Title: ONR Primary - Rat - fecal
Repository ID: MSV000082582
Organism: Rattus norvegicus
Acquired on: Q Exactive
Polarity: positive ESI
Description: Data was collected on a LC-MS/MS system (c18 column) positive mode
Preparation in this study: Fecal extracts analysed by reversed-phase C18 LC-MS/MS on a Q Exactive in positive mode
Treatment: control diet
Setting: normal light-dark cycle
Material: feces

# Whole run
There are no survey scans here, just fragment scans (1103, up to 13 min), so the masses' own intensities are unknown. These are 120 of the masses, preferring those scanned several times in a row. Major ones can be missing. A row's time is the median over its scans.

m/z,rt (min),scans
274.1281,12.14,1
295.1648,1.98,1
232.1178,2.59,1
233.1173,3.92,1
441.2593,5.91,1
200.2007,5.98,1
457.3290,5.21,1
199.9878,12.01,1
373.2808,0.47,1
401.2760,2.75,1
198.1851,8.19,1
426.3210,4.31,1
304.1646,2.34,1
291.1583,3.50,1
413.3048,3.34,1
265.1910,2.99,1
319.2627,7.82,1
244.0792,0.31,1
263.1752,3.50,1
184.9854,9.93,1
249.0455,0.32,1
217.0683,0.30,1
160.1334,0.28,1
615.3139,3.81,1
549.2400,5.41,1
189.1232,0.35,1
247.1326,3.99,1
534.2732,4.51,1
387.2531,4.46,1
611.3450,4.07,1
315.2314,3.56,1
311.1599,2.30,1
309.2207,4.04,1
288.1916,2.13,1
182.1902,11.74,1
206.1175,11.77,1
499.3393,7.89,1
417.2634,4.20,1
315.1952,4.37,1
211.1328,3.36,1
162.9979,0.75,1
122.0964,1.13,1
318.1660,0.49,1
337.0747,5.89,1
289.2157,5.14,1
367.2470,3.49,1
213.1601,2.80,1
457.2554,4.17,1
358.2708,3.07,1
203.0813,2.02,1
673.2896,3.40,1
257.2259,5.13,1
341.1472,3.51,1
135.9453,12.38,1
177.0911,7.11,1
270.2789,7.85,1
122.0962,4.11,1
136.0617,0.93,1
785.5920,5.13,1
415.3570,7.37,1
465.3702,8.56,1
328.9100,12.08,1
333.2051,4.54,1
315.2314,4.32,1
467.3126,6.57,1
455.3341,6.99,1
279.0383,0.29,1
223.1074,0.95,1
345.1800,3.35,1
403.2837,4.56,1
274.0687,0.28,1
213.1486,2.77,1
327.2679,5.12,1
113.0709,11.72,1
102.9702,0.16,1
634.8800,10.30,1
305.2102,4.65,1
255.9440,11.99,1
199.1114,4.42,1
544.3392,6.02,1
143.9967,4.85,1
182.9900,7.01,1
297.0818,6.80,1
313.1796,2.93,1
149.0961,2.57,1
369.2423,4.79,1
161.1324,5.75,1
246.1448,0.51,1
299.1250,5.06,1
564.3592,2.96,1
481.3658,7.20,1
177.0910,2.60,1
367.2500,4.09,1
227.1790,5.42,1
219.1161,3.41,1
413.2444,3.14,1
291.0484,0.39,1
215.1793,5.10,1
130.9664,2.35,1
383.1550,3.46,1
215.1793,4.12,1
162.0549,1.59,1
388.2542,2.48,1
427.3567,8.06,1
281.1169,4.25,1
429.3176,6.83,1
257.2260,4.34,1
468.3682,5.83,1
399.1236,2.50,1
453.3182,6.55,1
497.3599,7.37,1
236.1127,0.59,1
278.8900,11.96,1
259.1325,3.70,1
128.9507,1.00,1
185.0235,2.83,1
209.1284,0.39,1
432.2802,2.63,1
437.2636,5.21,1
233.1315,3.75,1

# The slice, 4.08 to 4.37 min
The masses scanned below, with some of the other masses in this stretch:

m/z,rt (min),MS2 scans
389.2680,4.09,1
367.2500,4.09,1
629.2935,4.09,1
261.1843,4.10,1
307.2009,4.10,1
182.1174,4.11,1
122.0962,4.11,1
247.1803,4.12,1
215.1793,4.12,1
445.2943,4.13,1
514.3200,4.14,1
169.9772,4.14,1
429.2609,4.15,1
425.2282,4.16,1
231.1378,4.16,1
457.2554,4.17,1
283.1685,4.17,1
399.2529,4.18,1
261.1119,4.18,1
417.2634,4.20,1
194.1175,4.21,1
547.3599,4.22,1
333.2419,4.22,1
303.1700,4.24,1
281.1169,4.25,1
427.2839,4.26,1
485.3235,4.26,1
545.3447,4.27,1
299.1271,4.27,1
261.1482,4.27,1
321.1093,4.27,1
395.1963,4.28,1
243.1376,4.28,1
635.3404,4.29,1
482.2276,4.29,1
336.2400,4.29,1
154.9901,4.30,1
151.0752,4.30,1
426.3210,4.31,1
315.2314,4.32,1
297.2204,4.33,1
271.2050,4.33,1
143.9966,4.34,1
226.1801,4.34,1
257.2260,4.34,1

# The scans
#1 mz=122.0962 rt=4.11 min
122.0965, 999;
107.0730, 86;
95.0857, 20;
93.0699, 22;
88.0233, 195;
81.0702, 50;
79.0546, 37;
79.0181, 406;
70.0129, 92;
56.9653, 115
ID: C8H12N+; most likely C8H11N as [M+H]+. No structure assigned.

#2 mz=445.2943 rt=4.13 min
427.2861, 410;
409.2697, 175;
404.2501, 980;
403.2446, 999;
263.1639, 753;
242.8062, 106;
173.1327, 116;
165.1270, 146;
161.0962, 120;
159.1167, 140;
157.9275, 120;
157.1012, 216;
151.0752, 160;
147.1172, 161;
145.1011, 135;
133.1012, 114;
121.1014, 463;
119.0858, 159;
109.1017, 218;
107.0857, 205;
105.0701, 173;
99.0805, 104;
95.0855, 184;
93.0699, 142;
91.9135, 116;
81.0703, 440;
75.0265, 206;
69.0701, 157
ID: Ion formula probably C27H41O5+.

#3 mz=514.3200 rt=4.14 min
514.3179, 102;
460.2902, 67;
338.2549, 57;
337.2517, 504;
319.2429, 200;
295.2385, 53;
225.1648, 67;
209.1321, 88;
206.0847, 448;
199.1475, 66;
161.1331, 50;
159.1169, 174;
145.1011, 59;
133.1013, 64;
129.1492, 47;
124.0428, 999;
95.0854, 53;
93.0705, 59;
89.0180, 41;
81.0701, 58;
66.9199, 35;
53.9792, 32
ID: [M+H]+ of C27H47NO6S; a weak lead is CC(CCC(=O)NCCS(C)(=O)=O)C1CCC2C3C(O)CC4CC(O)CCC4(C)C3CC(O)C12C or something close to it. Class: Steroids and steroid derivatives.
Structure candidates for C27H47NO6S [M+H]+, most likely first:
- CC(CCC(=O)NCCS(C)(=O)=O)C1CCC2C3C(O)CC4CC(O)CCC4(C)C3CC(O)C12C (0.25)
- CC(CCC(=O)NCCS(C)(=O)=O)C1CCC2C3C(O)C(O)C4CC(O)CCC4(C)C3CCC12C (in silico) (0.06)
- something else (0.69)

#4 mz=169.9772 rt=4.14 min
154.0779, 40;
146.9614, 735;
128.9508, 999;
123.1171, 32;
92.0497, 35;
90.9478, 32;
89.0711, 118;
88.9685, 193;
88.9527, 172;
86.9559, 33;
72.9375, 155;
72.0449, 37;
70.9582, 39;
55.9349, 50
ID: Likely inorganic or metal-containing ion.

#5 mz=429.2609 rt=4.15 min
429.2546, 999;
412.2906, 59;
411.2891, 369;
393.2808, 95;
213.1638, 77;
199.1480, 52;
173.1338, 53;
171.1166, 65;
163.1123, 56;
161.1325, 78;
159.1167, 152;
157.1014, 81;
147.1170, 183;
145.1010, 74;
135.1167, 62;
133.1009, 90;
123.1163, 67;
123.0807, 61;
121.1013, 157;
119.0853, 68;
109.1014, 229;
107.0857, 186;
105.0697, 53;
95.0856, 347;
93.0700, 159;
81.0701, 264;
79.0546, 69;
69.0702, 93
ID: Low-mass fragments fit 147.1170 C11H15+, 109.1014 C8H13+, 107.0857 C8H11+, 95.0856 C7H11+, 81.0701 C6H9+. Formula: undetermined. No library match.

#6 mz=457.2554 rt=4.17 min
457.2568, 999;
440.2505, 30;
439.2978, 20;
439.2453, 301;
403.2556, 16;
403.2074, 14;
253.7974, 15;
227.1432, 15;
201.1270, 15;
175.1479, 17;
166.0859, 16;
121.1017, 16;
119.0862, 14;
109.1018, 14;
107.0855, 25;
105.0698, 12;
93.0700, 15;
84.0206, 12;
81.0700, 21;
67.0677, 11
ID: Precursor loses H2O to 439.2453. C25H38NaO6+; most likely C25H38O6 as [M+Na]+. No structure assigned. Class: Prenol lipids.

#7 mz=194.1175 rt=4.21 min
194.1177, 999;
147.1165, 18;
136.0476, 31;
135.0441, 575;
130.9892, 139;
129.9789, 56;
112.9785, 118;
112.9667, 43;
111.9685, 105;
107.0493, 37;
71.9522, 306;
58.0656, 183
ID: Precursor loses C3H9N to 135.0441. C11H16NO2+; most likely C11H16NO2 as [M]+. No structure assigned.
Structure candidates for C11H16NO2 [M]+, most likely first:
- (4-carboxyphenyl)methyl-trimethylazanium, C[N+](C)(C)Cc1ccc(C(=O)O)cc1 (0.48)
- (3-carboxyphenyl)methyl-trimethylazanium, C[N+](C)(C)Cc1cccc(C(=O)O)c1 (0.03)
- something else (0.49)

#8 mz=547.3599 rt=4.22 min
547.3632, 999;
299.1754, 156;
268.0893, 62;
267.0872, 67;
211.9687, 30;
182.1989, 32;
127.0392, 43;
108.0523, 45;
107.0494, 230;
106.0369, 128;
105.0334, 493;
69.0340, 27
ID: Ion formula probably C30H52NaO7+. A better scan would help confirm this.

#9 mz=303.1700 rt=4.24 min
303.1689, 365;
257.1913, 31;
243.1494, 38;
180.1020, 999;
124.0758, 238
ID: Ion formula probably C17H23N2O3+.

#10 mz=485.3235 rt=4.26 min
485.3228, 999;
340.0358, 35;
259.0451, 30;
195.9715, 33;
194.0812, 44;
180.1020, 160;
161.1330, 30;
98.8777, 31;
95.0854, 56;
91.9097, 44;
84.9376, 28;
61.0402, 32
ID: Ion formula probably C28H46NaO5+. This ion alone may not settle the call.

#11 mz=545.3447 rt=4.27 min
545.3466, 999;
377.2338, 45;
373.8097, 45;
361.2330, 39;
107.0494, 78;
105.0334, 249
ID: Ion formula probably C30H50NaO7+. A better scan would help confirm this.

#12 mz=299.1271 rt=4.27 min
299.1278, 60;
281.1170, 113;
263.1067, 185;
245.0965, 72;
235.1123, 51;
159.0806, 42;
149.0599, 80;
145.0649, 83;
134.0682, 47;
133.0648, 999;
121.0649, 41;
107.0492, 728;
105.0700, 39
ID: Level 2: Enterolactone | C18H18O4 | [M+H]+ | O=C1OCC(Cc2cccc(O)c2)C1Cc1cccc(O)c1. Belongs to Lignans, neolignans and related compounds > Furanoid lignans.

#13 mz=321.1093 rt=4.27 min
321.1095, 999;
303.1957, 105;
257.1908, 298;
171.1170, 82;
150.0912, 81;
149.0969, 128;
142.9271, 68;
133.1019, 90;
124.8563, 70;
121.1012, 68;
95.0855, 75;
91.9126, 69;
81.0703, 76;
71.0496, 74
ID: Appears at about the same time as scan 12, and together they fit one molecule, C18H18O4, as [M+H]+ there and [M+Na]+ here. That would make the ion C18H18NaO4+.

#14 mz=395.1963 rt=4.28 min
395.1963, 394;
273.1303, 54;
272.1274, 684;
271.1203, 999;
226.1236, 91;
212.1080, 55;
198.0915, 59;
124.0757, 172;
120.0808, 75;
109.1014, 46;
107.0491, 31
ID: Ion formula probably C23H27N2O4+.

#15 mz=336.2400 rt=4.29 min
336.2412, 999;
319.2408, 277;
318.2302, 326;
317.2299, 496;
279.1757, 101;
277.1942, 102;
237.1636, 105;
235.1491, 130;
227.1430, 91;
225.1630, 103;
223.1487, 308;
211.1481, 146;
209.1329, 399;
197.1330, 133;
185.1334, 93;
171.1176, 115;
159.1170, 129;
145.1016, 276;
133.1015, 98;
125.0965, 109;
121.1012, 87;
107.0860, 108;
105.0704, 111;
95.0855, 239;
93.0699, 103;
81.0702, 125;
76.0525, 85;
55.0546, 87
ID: Precursor loses H2O to 318.2302. The ion is C24H31O+. The selected precursor is its M+1 isotope peak.

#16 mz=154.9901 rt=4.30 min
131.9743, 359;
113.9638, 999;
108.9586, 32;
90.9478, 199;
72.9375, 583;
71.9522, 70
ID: Likely inorganic or metal-containing ion.

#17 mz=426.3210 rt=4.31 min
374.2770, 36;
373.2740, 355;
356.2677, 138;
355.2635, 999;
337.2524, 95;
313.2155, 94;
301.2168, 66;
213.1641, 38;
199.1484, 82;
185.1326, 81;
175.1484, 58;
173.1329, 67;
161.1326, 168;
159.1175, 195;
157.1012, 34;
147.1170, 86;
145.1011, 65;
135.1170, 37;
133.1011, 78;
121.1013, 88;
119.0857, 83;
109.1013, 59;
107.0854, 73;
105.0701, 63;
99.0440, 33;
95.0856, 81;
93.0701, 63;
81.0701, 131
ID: Likely Muricholic acid, CC(CCC(=O)O)C1CCC2C3C(O)C(O)C4CC(O)CCC4(C)C3CCC12C (C24H40O5, [M+NH4]+). Class: Steroids and steroid derivatives.
Structure candidates for C24H40O5 [M+NH4]+, most likely first:
- Muricholic acid, CC(CCC(=O)O)C1CCC2C3C(O)C(O)C4CC(O)CCC4(C)C3CCC12C (0.72)
- CC(CCC(=O)O)C1CCC2C3C(O)CC4CC(O)CCC4(C)C3C(O)CC12C (0.05)
- something else (0.23)

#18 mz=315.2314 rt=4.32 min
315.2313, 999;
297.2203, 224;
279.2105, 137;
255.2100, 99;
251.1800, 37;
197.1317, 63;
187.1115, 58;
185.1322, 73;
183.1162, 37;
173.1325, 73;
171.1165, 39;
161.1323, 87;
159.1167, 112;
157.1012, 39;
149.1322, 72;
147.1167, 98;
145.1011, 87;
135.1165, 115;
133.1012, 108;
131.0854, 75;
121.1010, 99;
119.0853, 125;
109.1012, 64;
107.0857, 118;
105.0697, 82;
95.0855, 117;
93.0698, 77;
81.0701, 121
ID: Precursor loses H2O to 297.2203, 2 H2O to 279.2105, C2H4O2 to 255.2100. The ion is C21H31O2+.

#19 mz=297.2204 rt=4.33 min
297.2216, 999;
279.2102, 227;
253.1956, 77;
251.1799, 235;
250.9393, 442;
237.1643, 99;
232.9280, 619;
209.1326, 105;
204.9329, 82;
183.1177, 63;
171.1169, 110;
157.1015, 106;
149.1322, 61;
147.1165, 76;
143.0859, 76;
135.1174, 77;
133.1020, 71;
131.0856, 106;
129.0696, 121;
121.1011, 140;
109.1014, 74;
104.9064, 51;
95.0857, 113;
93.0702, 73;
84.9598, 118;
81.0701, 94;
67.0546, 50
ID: Precursor loses H2O to 279.2102, C2H6O to 251.1799. Ion formula probably C21H29O+.
Structure candidates, most likely first:
- 16-Dehydropregnenolone, CC(=O)C1=CCC2C3CC=C4CC(O)CCC4(C)C3CCC12C as [M+H-H2O]+ (0.09)
- CCC=C1CCC2C3C=CC4=CC(=O)CCC4C3CCC12C as [M+H]+ (0.04)
- Alfaxalone, CC(=O)C1CCC2C3CCC4CC(O)CCC4(C)C3C(=O)CC12C as [M+H-2H2O]+ (0.03)
- something else (0.84)

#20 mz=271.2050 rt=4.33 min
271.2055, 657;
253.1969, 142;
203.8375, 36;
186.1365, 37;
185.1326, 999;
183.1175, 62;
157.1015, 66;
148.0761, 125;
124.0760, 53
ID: The ion is C19H27O+. A better scan would help confirm this.

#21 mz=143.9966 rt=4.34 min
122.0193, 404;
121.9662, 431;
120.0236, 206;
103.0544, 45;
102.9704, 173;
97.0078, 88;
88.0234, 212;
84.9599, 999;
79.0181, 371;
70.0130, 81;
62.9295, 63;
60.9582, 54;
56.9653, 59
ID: Likely inorganic or metal-containing ion. A better scan would help confirm this.

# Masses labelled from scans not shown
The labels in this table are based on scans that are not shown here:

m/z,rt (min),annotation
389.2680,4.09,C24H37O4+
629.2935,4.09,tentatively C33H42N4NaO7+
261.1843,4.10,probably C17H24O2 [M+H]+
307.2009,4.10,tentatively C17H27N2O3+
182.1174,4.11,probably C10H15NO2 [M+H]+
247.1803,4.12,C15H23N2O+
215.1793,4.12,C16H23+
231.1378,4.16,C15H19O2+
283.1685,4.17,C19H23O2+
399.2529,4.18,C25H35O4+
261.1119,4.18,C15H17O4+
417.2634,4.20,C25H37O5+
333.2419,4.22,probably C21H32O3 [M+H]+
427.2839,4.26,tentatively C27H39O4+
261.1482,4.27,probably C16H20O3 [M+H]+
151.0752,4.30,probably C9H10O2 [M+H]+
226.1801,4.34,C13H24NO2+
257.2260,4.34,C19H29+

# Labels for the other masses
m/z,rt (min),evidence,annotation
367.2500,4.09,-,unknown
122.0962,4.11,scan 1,probably C8H11N [M+H]+
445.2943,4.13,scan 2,tentatively C27H41O5+
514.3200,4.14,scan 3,"tentatively CC(CCC(=O)NCCS(C)(=O)=O)C1CCC2C3C(O)CC4CC(O)CCC4(C)C3CC(O)C12C or an isomer, C27H47NO6S [M+H]+"
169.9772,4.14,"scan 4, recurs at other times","probably an inorganic or metal-containing ion (perhaps background, or a peak's tail)"
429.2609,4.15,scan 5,unknown
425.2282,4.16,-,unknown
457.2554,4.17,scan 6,probably C25H38O6 [M+Na]+
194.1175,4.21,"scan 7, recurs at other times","probably C11H16NO2 [M]+ (perhaps background, or a peak's tail)"
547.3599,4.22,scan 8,tentatively C30H52NaO7+
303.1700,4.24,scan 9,tentatively C17H23N2O3+
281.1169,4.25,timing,probably [M+H-H2O]+ of the molecule that gives 299.1271 (putatively Enterolactone)
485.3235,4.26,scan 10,tentatively C28H46NaO5+
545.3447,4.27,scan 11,tentatively C30H50NaO7+
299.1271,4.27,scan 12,"putatively Enterolactone, C18H18O4 [M+H]+"
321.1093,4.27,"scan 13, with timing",probably [M+Na]+ of the molecule that gives 299.1271 (putatively Enterolactone)
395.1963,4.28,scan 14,tentatively C23H27N2O4+
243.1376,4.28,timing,probably [M+H-H2O]+ of the molecule that gives 261.1482 (C16H20O3)
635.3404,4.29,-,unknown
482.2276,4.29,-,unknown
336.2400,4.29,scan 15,perhaps an isotope peak of C24H31O+
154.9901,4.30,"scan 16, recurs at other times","probably an inorganic or metal-containing ion (perhaps background, or a peak's tail)"
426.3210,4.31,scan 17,"likely Muricholic acid, C24H40O5 [M+NH4]+"
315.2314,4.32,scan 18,C21H31O2+
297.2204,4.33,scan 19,tentatively C21H29O+
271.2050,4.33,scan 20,probably C19H27O+
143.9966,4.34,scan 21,probably an inorganic or metal-containing ion

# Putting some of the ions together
- At 4.27 min, 3 masses probably come from one molecule, putatively Enterolactone (C18H18O4): 299.1271 [M+H]+, 321.1093 [M+Na]+ and 281.1169 [M+H-H2O]+.
- At 4.27 min, 2 masses probably come from one molecule, C16H20O3: 261.1482 [M+H]+ and 243.1376 [M+H-H2O]+.